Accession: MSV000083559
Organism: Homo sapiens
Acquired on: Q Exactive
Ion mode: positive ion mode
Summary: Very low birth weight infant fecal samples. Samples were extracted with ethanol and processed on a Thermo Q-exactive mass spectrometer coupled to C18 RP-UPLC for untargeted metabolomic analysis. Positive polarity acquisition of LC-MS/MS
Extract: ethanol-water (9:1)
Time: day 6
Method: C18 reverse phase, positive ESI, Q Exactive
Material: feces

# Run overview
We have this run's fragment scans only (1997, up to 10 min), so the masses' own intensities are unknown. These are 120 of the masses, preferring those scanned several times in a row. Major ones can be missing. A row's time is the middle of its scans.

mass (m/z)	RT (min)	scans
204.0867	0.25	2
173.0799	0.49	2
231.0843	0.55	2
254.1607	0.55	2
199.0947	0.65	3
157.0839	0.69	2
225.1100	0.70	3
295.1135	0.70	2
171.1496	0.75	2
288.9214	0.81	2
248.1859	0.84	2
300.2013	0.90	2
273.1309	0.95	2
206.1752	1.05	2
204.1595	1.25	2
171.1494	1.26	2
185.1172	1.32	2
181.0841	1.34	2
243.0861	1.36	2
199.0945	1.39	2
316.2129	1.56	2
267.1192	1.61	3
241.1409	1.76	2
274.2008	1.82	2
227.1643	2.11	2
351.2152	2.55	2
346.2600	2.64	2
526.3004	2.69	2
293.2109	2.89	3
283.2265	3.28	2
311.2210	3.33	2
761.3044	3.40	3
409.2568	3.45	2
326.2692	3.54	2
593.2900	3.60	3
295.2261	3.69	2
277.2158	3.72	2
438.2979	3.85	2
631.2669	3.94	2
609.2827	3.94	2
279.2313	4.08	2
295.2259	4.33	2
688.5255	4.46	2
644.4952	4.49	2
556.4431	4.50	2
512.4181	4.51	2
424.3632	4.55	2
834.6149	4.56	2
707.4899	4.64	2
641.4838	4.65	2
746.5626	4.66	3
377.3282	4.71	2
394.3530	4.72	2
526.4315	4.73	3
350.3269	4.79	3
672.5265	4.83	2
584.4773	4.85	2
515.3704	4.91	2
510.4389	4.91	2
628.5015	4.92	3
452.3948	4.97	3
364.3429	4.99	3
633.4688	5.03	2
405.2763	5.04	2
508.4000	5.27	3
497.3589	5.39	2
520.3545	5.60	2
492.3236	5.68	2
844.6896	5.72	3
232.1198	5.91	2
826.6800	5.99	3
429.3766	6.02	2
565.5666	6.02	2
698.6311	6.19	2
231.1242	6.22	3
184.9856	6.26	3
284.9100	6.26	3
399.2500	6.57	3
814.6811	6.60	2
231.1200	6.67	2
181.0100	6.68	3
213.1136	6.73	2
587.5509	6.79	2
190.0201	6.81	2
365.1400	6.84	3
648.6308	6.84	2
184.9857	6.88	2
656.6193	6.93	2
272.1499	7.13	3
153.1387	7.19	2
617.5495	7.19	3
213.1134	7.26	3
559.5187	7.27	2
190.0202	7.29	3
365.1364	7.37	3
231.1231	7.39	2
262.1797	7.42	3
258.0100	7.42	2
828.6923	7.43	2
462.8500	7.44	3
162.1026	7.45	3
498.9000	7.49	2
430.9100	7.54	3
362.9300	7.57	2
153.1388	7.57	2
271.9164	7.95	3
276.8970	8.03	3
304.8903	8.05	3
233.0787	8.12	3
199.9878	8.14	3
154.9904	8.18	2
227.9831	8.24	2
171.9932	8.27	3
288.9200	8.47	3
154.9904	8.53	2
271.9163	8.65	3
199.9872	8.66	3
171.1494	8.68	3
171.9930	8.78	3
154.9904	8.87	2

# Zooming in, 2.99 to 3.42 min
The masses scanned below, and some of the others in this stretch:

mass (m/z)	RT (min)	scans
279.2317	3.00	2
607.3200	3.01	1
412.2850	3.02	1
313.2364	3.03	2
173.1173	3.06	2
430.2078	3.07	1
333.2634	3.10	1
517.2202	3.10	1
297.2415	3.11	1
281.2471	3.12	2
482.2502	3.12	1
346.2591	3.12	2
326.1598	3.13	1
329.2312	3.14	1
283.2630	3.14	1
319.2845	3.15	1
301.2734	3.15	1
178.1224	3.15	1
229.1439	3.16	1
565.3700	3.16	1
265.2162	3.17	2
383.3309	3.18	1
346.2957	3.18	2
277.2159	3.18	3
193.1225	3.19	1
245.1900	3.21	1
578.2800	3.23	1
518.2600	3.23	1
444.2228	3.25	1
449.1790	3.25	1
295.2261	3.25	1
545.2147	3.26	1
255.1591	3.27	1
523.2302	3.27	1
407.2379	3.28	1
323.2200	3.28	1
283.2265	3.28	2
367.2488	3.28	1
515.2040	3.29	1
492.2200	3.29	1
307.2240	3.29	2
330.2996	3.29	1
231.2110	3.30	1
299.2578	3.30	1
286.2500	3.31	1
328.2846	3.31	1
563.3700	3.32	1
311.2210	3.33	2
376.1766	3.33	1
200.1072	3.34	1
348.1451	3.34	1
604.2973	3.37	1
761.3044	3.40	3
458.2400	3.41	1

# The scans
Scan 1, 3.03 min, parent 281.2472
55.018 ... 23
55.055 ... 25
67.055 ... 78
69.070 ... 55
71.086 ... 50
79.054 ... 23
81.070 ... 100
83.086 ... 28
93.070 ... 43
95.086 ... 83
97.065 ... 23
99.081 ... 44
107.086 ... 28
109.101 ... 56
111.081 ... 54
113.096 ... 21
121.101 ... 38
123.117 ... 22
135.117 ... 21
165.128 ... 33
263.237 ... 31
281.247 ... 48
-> Ion formula C18H33O2+; adduct and structure open. Class: Fatty Acyls.
Annotated peaks: 55.018: C3H3O+; 55.055: C4H7+; 67.055: C5H7+; 69.070: C5H9+; 71.086: C5H11+; 79.054: C6H7+; 81.070: C6H9+; 83.086: C6H11+; 93.070: C7H9+; 95.086: C7H11+; 97.065: C6H9O+; 99.081: C6H11O+; 107.086: C8H11+; 109.101: C8H13+; 111.081: C7H11O+; 113.096: C7H13O+; 121.101: C9H13+; 123.117: C9H15+; 135.117: C10H15+; 165.128: C11H17O+; 263.237: C18H31O+ (loss of H2O); 281.247: precursor

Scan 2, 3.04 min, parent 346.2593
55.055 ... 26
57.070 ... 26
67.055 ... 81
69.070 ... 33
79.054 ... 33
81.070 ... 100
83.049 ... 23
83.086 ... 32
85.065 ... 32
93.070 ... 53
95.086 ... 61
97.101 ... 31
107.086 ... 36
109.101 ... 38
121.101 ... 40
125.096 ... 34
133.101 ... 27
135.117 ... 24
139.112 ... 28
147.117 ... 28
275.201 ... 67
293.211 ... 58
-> Ion formula C18H36NO5+; adduct and structure open.
Annotated peaks: 55.055: C4H7+; 57.070: C4H9+; 67.055: C5H7+; 69.070: C5H9+; 79.054: C6H7+; 81.070: C6H9+; 83.049: C5H7O+; 83.086: C6H11+; 85.065: C5H9O+; 93.070: C7H9+; 95.086: C7H11+; 97.101: C7H13+; 107.086: C8H11+; 109.101: C8H13+; 121.101: C9H13+; 125.096: C8H13O+; 133.101: C10H13+; 135.117: C10H15+; 139.112: C9H15O+; 147.117: C11H15+; 275.201: C18H27O2+; 293.211: C18H29O3+ (loss of 2 H2O + NH3)

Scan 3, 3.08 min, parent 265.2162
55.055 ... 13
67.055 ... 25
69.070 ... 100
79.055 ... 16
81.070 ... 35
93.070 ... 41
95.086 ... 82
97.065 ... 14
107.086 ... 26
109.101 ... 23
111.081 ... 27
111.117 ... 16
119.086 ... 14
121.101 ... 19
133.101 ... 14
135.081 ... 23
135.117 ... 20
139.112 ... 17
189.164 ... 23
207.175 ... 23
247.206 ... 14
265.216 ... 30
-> Ion formula C17H29O2+; adduct and structure open.
Annotated peaks: 55.055: C4H7+; 67.055: C5H7+; 69.070: C5H9+; 79.055: C6H7+; 81.070: C6H9+; 93.070: C7H9+; 95.086: C7H11+; 97.065: C6H9O+; 107.086: C8H11+; 109.101: C8H13+; 111.081: C7H11O+; 111.117: C8H15+; 119.086: C9H11+; 121.101: C9H13+; 133.101: C10H13+; 135.081: C9H11O+; 135.117: C10H15+; 139.112: C9H15O+; 189.164: C14H21+ (loss of C3H8O2); 207.175: C14H23O+ (loss of C3H6O); 247.206: C17H27O+ (loss of H2O); 265.216: precursor

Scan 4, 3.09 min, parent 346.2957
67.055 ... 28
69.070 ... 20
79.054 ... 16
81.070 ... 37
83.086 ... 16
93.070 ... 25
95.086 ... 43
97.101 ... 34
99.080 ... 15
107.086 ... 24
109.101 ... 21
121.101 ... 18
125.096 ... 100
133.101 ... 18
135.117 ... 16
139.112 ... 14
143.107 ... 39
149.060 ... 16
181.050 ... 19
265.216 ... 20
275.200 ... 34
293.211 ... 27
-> Tentative composition C19H40NO4+.
Annotated peaks: 67.055: C5H7+; 69.070: C5H9+; 79.054: C6H7+; 81.070: C6H9+; 83.086: C6H11+; 93.070: C7H9+; 95.086: C7H11+; 97.101: C7H13+; 99.080: C6H11O+; 107.086: C8H11+; 109.101: C8H13+; 121.101: C9H13+; 125.096: C8H13O+; 133.101: C10H13+; 135.117: C10H15+; 139.112: C9H15O+; 143.107: C8H15O2+; 265.216: C17H29O2+

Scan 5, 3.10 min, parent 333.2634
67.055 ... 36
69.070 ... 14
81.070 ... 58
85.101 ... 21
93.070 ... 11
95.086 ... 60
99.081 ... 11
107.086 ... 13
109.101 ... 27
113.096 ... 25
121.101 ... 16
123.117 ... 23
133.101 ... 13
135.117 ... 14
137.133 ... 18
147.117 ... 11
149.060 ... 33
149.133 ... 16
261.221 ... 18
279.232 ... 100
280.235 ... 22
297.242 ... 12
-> Ion formula C18H37O5+; adduct and structure open. Class: Fatty Acyls. Possibly formed in the source.
Annotated peaks: 67.055: C5H7+; 69.070: C5H9+; 81.070: C6H9+; 85.101: C6H13+; 93.070: C7H9+; 95.086: C7H11+; 99.081: C6H11O+; 107.086: C8H11+; 109.101: C8H13+; 113.096: C7H13O+; 121.101: C9H13+; 123.117: C9H15+; 133.101: C10H13+; 135.117: C10H15+; 137.133: C10H17+; 147.117: C11H15+; 149.133: C11H17+; 261.221: C18H29O+; 279.232: C18H31O2+ (loss of 3 H2O); 297.242: C18H33O3+ (loss of 2 H2O)

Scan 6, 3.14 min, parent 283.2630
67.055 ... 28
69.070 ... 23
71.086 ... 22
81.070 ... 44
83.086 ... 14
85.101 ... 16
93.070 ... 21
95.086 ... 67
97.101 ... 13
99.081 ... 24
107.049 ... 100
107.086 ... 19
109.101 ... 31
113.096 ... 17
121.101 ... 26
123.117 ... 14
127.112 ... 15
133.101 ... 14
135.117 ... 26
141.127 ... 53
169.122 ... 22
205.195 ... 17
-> Ion formula C18H35O2+; adduct and structure open.
Annotated peaks: 67.055: C5H7+; 69.070: C5H9+; 71.086: C5H11+; 81.070: C6H9+; 83.086: C6H11+; 85.101: C6H13+; 93.070: C7H9+; 95.086: C7H11+; 97.101: C7H13+; 99.081: C6H11O+; 107.086: C8H11+; 109.101: C8H13+; 113.096: C7H13O+; 121.101: C9H13+; 123.117: C9H15+; 127.112: C8H15O+; 133.101: C10H13+; 135.117: C10H15+; 141.127: C9H17O+; 169.122: C10H17O2+; 205.195: C15H25+

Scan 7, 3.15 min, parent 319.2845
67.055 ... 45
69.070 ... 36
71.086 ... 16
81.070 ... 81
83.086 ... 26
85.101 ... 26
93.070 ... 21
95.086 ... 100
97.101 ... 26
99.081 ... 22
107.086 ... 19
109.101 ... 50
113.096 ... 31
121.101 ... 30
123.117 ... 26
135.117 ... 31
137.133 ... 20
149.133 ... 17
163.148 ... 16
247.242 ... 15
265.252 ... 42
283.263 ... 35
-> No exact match. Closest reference: FA 18:1;O2 ([M+H]+ 315.2530), shifted by +4.0313 (+H4). 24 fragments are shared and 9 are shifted. That gives C18H38O4 ([M+H]+). Most simply four more hydrogens, position undetermined. The formula is firmer than the structure.
Annotated peaks: 67.055: C5H7+; 69.070: C5H9+; 71.086: C5H11+; 81.070: C6H9+; 83.086: C6H11+; 85.101: C6H13+; 93.070: C7H9+; 95.086: C7H11+; 97.101: C7H13+; 99.081: C6H11O+; 107.086: C8H11+; 109.101: C8H13+; 113.096: C7H13O+; 121.101: C9H13+; 123.117: C9H15+; 135.117: C10H15+; 137.133: C10H17+; 149.133: C11H17+; 163.148: C12H19+; 247.242: C18H31+; 265.252: C18H33O+ (loss of 3 H2O); 283.263: C18H35O2+ (loss of 2 H2O)

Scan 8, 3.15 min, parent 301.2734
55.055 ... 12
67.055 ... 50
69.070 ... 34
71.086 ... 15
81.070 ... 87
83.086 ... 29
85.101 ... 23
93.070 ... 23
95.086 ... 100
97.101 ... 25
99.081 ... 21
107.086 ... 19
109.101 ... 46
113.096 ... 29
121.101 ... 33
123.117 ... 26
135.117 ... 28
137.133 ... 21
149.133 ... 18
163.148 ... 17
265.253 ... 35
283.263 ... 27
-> Appears at about the same time as scan 7, and together they fit one molecule, C18H38O4, as [M+H]+ there and [M+H-H2O]+ here. So this ion is probably C18H37O3+.
Annotated peaks: 55.055: C4H7+; 67.055: C5H7+; 69.070: C5H9+; 71.086: C5H11+; 81.070: C6H9+; 83.086: C6H11+; 85.101: C6H13+; 93.070: C7H9+; 95.086: C7H11+; 97.101: C7H13+; 99.081: C6H11O+; 107.086: C8H11+; 109.101: C8H13+; 121.101: C9H13+; 123.117: C9H15+; 135.117: C10H15+; 137.133: C10H17+; 149.133: C11H17+; 163.148: C12H19+; 265.253: C18H33O+ (loss of 2 H2O); 283.263: C18H35O2+ (loss of H2O)

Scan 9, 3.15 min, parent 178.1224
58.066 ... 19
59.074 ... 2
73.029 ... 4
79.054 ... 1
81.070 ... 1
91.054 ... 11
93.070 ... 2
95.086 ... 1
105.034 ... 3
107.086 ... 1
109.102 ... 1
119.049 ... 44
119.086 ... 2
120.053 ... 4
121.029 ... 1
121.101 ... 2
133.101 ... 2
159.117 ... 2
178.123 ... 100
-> Ion formula C11H16NO+; adduct and structure open.
Annotated peaks: 58.066: C3H8N+; 91.054: C7H7+ (loss of C4H9NO); 93.070: C7H9+ (loss of C4H7NO); 105.034: C7H5O+ (loss of C4H11N); 119.049: C8H7O+ (loss of C3H9N); 133.101: C10H13+ (loss of CH3NO); 178.123: precursor
Ranked candidates for C11H16NO [M]+: (2-formylphenyl)methyl-trimethylazanium, C[N+](C)(C)Cc1ccccc1C=O (0.16); trimethyl(phenacyl)azanium, C[N+](C)(C)CC(=O)c1ccccc1 (0.09); (3-formylphenyl)methyl-trimethylazanium, C[N+](C)(C)Cc1cccc(C=O)c1 (0.06); something else (0.69)

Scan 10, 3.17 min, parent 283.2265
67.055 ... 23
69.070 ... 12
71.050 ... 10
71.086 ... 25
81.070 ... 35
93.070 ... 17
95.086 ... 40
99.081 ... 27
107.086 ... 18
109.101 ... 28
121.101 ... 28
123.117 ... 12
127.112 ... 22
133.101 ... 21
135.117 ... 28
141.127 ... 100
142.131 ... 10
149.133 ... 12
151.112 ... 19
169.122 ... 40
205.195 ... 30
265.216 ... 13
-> C17H31O3+; most likely C17H30O3 as [M+H]+. No structure assigned.
Annotated peaks: 67.055: C5H7+; 69.070: C5H9+; 71.050: C4H7O+; 71.086: C5H11+; 81.070: C6H9+; 93.070: C7H9+; 95.086: C7H11+; 99.081: C6H11O+; 107.086: C8H11+; 109.101: C8H13+; 121.101: C9H13+; 123.117: C9H15+; 127.112: C8H15O+; 133.101: C10H13+; 135.117: C10H15+; 141.127: C9H17O+; 149.133: C11H17+; 151.112: C10H15O+; 169.122: C10H17O2+; 205.195: C15H25+ (loss of C2H6O3); 265.216: C17H29O2+ (loss of H2O)
Ranked candidates for C17H30O3 [M+H]+: CCCCCC(=O)CCCC(=O)CCCCCC(C)=O (in silico) (0.10); heptadecane-6,9,12-trione, CCCCCC(=O)CCC(=O)CCC(=O)CCCCC (0.06); heptadecane-2,8,11-trione, CCCCCCC(=O)CCC(=O)CCCCCC(C)=O (0.04); something else (0.80)

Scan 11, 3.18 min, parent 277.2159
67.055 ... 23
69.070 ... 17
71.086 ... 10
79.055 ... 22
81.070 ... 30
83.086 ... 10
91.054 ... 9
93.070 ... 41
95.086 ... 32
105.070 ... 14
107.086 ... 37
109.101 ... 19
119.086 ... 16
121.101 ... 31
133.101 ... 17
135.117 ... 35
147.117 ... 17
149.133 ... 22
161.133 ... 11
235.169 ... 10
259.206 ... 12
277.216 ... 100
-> Ion formula C18H29O2+; adduct and structure open.
Annotated peaks: 67.055: C5H7+; 69.070: C5H9+; 71.086: C5H11+; 79.055: C6H7+; 81.070: C6H9+; 83.086: C6H11+; 91.054: C7H7+; 93.070: C7H9+; 95.086: C7H11+; 105.070: C8H9+; 107.086: C8H11+; 109.101: C8H13+; 119.086: C9H11+; 121.101: C9H13+; 133.101: C10H13+; 135.117: C10H15+; 147.117: C11H15+; 149.133: C11H17+; 161.133: C12H17+; 235.169: C15H23O2+ (loss of C3H6); 259.206: C18H27O+ (loss of H2O); 277.216: precursor

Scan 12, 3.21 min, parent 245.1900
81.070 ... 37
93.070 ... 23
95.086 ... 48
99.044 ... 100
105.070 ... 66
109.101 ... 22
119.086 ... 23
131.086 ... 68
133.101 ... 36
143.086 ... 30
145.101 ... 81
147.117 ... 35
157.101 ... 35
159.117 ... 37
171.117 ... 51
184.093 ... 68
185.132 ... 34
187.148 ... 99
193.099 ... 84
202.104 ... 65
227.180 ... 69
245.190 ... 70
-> C17H25O+; most likely C17H24O as [M+H]+. No structure assigned.
Annotated peaks: 81.070: C6H9+; 93.070: C7H9+; 95.086: C7H11+; 105.070: C8H9+; 109.101: C8H13+; 119.086: C9H11+; 131.086: C10H11+; 133.101: C10H13+; 143.086: C11H11+; 145.101: C11H13+; 147.117: C11H15+ (loss of C6H10O); 157.101: C12H13+ (loss of C5H12O); 159.117: C12H15+ (loss of C5H10O); 171.117: C13H15+ (loss of C4H10O); 185.132: C14H17+ (loss of C3H8O); 187.148: C14H19+ (loss of C3H6O); 227.180: C17H23+ (loss of H2O); 245.190: precursor

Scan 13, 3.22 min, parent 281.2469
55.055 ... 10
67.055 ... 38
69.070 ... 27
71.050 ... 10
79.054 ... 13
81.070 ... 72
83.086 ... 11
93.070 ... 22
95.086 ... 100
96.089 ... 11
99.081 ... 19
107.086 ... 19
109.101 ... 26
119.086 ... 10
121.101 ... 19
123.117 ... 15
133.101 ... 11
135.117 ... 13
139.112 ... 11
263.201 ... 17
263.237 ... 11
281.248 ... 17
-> Tentative: FA 18:2 (C18H32O2, [M+H]+). The isomer Chaulmoogric Acid fits about as well. Class: fatty acid.
Annotated peaks: 55.055: C4H7+; 67.055: C5H7+; 69.070: C5H9+; 71.050: C4H7O+; 79.054: C6H7+; 81.070: C6H9+; 83.086: C6H11+; 93.070: C7H9+; 95.086: C7H11+; 99.081: C6H11O+; 107.086: C8H11+; 109.101: C8H13+; 119.086: C9H11+; 121.101: C9H13+; 123.117: C9H15+; 133.101: C10H13+; 135.117: C10H15+; 281.248: precursor

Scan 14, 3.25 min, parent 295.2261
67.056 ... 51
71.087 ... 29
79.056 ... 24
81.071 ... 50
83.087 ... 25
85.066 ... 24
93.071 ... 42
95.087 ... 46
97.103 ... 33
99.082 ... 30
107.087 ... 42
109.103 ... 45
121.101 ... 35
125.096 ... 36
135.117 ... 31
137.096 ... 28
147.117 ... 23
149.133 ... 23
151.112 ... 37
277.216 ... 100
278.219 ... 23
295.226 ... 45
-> Ion formula C18H31O3+; adduct and structure open. This scan alone may not settle the call.

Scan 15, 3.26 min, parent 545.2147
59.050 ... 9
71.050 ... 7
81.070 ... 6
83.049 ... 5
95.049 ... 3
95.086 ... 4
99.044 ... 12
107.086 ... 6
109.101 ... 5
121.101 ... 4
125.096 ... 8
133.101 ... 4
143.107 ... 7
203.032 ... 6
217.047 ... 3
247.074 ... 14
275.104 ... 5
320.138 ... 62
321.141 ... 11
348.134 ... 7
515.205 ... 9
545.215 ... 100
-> Losses from the precursor: CH2O to 515.205. Low-mass fragments fit 133.101 C10H13+, 121.101 C9H13+, 109.101 C8H13+, 107.086 C8H11+, 95.086 C7H11+, 81.070 C6H9+, 59.050 C3H7O+. Ranked ion formulas (unconfirmed): C27H33N2O10+, score 0.13.

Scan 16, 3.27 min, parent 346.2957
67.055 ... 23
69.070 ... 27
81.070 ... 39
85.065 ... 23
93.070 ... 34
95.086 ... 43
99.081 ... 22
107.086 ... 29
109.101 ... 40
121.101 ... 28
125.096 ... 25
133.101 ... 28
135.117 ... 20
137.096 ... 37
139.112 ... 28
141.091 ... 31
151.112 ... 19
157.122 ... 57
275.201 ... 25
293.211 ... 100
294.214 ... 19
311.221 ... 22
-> Ion formula C19H40NO4+; adduct and structure open. Another ion of the same compound would help confirm this.
Annotated peaks: 67.055: C5H7+; 69.070: C5H9+; 81.070: C6H9+; 85.065: C5H9O+; 93.070: C7H9+; 95.086: C7H11+; 99.081: C6H11O+; 107.086: C8H11+; 109.101: C8H13+; 121.101: C9H13+; 125.096: C8H13O+; 133.101: C10H13+; 135.117: C10H15+; 137.096: C9H13O+; 139.112: C9H15O+; 141.091: C8H13O2+; 151.112: C10H15O+; 157.122: C9H17O2+

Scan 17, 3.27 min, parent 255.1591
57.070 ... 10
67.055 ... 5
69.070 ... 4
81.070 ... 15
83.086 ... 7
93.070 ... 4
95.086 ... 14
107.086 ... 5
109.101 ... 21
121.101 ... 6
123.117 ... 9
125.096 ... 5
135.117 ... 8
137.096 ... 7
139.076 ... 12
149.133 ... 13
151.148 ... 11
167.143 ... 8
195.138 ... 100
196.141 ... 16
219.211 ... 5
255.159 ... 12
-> C14H23O4+; most likely C14H22O4 as [M+H]+. No structure assigned.
Annotated peaks: 57.070: C4H9+; 67.055: C5H7+; 69.070: C5H9+; 81.070: C6H9+; 83.086: C6H11+; 93.070: C7H9+; 95.086: C7H11+; 107.086: C8H11+; 109.101: C8H13+; 121.101: C9H13+; 123.117: C9H15+; 125.096: C8H13O+; 135.117: C10H15+; 137.096: C9H13O+; 139.076: C8H11O2+; 149.133: C11H17+; 151.148: C11H19+; 167.143: C11H19O+ (loss of C3H4O3); 195.138: C12H19O2+ (loss of C2H4O2); 255.159: precursor

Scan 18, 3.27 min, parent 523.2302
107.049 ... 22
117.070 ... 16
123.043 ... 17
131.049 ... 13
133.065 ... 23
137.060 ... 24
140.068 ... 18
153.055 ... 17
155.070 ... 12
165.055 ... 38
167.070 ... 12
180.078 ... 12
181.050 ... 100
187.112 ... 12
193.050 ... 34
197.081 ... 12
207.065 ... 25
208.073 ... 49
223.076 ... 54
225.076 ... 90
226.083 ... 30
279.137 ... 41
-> Low-mass fragments fit 117.070 C9H9+. Ranked ion formulas (unconfirmed): C28H36NaO8+, score 0.10; C30H35O8+, score 0.08.

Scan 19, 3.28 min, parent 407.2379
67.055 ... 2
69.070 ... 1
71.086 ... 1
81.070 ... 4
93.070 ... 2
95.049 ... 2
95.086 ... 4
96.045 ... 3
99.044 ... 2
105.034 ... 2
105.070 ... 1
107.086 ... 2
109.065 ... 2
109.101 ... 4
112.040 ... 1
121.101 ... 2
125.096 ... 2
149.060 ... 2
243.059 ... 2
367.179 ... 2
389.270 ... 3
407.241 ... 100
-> Low-mass fragments fit 121.101 C9H13+, 112.040 C5H6NO2+, 109.101 C8H13+, 107.086 C8H11+, 105.070 C8H9+, 95.086 C7H11+, 93.070 C7H9+, 81.070 C6H9+, 71.086 C5H11+, 69.070 C5H9+, 67.055 C5H7+. Ranked ion formulas (unconfirmed): C18H35N2O8+, score 0.10. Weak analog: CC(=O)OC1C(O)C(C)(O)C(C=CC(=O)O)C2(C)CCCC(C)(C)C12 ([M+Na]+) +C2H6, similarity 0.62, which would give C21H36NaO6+.

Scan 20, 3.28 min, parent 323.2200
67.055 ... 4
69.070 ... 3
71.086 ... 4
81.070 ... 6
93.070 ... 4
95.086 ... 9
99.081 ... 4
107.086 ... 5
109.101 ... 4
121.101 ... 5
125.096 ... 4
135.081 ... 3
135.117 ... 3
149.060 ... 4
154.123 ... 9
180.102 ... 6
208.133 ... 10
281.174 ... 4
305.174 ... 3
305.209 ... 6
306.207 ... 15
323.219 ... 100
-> Tentative composition C19H31O4+. This scan alone may not settle the call.
Annotated peaks: 67.055: C5H7+; 69.070: C5H9+; 71.086: C5H11+; 81.070: C6H9+; 93.070: C7H9+; 95.086: C7H11+; 99.081: C6H11O+; 107.086: C8H11+; 109.101: C8H13+; 121.101: C9H13+; 125.096: C8H13O+; 135.081: C9H11O+; 135.117: C10H15+; 149.060: C9H9O2+; 281.174: C16H25O4+ (loss of C3H6); 323.219: precursor

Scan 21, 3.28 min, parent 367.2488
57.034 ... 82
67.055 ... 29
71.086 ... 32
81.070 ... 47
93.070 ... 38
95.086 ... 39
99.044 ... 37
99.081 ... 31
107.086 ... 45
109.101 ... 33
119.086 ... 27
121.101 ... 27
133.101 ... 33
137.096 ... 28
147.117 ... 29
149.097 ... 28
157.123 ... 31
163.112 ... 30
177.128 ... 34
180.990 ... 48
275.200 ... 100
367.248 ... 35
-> Low-mass fragments fit 147.117 C11H15+, 133.101 C10H13+, 121.101 C9H13+, 119.086 C9H11+, 109.101 C8H13+, 107.086 C8H11+, 95.086 C7H11+, 93.070 C7H9+, 81.070 C6H9+, 71.086 C5H11+, 67.055 C5H7+, 57.034 C3H5O+.

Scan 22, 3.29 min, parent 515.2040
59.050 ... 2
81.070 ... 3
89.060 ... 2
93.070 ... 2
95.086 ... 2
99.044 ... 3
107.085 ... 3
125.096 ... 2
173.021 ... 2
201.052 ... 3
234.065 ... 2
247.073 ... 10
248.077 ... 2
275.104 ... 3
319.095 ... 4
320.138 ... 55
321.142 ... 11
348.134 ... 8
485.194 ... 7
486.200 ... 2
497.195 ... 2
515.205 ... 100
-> Losses from the precursor: CH2O to 485.194. Ranked ion formulas (unconfirmed): C24H36O10P+, score 0.65; C26H31N2O9+, score 0.17. The first would be C24H35O10P as [M+H]+. Assuming C24H36O10P+: peaks explained: 497.195 C24H34O9P+, 485.194 C23H34O9P+, 319.095 C13H20O7P+, 275.104 C12H20O5P+, 247.073 C10H16O5P+, 201.052 C5H14O6P+, 173.021 C3H10O6P+, 107.085 C8H11+, 99.044 C5H7O2+, 95.086 C7H11+, 93.070 C7H9+, 81.070 C6H9+.

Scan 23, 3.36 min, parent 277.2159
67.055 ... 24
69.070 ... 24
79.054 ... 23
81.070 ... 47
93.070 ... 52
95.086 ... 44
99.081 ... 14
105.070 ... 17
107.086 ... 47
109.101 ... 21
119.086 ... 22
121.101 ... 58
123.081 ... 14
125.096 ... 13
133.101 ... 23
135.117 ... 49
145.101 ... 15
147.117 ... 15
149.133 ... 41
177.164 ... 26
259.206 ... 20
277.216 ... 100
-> Ion formula C18H29O2+; adduct and structure open.
Annotated peaks: 67.055: C5H7+; 69.070: C5H9+; 79.054: C6H7+; 81.070: C6H9+; 93.070: C7H9+; 95.086: C7H11+; 99.081: C6H11O+; 105.070: C8H9+; 107.086: C8H11+; 109.101: C8H13+; 119.086: C9H11+; 121.101: C9H13+; 123.081: C8H11O+; 125.096: C8H13O+; 133.101: C10H13+; 135.117: C10H15+; 145.101: C11H13+; 147.117: C11H15+; 149.133: C11H17+; 177.164: C13H21+; 259.206: C18H27O+ (loss of H2O); 277.216: precursor

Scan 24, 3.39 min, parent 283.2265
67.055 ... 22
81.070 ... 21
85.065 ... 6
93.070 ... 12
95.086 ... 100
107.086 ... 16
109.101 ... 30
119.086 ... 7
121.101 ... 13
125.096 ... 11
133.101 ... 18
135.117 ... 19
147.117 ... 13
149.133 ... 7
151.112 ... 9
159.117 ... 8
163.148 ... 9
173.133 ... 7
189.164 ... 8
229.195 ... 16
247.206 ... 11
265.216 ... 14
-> Ion formula C17H31O3+; adduct and structure open.
Annotated peaks: 67.055: C5H7+; 81.070: C6H9+; 85.065: C5H9O+; 93.070: C7H9+; 95.086: C7H11+; 107.086: C8H11+; 109.101: C8H13+; 119.086: C9H11+; 121.101: C9H13+; 125.096: C8H13O+; 133.101: C10H13+; 135.117: C10H15+; 147.117: C11H15+; 149.133: C11H17+; 151.112: C10H15O+; 163.148: C12H19+; 189.164: C14H21+; 229.195: C17H25+ (loss of 3 H2O); 247.206: C17H27O+ (loss of 2 H2O); 265.216: C17H29O2+ (loss of H2O)

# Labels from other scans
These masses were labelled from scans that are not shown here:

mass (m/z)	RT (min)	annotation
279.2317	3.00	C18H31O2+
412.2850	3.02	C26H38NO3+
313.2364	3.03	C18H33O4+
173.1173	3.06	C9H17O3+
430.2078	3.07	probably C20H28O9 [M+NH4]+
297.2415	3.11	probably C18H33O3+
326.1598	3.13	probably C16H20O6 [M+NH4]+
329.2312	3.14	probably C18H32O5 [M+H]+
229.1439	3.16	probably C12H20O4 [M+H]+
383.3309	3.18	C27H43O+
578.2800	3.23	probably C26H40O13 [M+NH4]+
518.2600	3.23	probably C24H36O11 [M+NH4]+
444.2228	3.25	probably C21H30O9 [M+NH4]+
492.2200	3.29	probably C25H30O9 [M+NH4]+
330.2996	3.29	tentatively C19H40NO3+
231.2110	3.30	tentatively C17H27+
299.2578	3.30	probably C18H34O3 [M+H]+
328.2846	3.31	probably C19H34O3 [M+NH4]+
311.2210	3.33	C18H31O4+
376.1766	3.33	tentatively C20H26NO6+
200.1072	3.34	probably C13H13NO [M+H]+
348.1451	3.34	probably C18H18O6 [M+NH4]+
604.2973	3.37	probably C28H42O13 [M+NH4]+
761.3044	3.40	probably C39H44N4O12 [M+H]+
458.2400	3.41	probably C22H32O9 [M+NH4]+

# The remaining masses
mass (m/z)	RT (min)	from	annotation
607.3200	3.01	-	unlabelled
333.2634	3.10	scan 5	C18H37O5+
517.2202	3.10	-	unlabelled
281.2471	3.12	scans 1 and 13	tentatively FA 18:2 or an isomer, C18H32O2 [M+H]+
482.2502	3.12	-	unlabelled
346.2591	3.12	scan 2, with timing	probably [M+NH4]+ of the molecule that gives 329.2312 (C18H32O5)
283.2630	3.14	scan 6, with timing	probably [M+H-2H2O]+ of the molecule that gives 319.2845 (C18H38O4)
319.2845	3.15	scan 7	probably C18H38O4 [M+H]+
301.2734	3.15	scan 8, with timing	probably [M+H-H2O]+ of the molecule that gives 319.2845 (C18H38O4)
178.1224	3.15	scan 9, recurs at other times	C11H16NO+ (perhaps background, or a peak's tail)
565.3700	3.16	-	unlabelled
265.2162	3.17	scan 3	C17H29O2+
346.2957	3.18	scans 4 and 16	tentatively C19H40NO4+
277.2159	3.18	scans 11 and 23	C18H29O2+
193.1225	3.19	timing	probably [M+H-2H2O]+ of the molecule that gives 229.1439 (C12H20O4)
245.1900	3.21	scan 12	probably C17H24O [M+H]+
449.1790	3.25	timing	probably [M+Na]+ of the molecule that gives 444.2228 (C21H30O9)
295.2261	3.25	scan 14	probably C18H31O3+
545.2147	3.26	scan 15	unlabelled
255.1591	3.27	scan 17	probably C14H22O4 [M+H]+
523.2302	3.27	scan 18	unlabelled
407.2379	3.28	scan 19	unlabelled
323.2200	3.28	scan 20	tentatively C19H31O4+
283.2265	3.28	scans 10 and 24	probably C17H30O3 [M+H]+
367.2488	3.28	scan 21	unlabelled
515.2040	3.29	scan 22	unlabelled
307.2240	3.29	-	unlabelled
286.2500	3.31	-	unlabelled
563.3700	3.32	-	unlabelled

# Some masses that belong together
- At 3.14 min, 2 masses probably come from one molecule, C18H32O5: 329.2312 [M+H]+ and 346.2591 [M+NH4]+.
- At 3.15 min, 3 masses probably come from one molecule, C18H38O4: 319.2845 [M+H]+, 301.2734 [M+H-H2O]+ and 283.2630 [M+H-2H2O]+.
- At 3.16 min, 2 masses probably come from one molecule, C12H20O4: 229.1439 [M+H]+ and 193.1225 [M+H-2H2O]+.
- At 3.25 min, 2 masses probably come from one molecule, C21H30O9: 444.2228 [M+NH4]+ and 449.1790 [M+Na]+.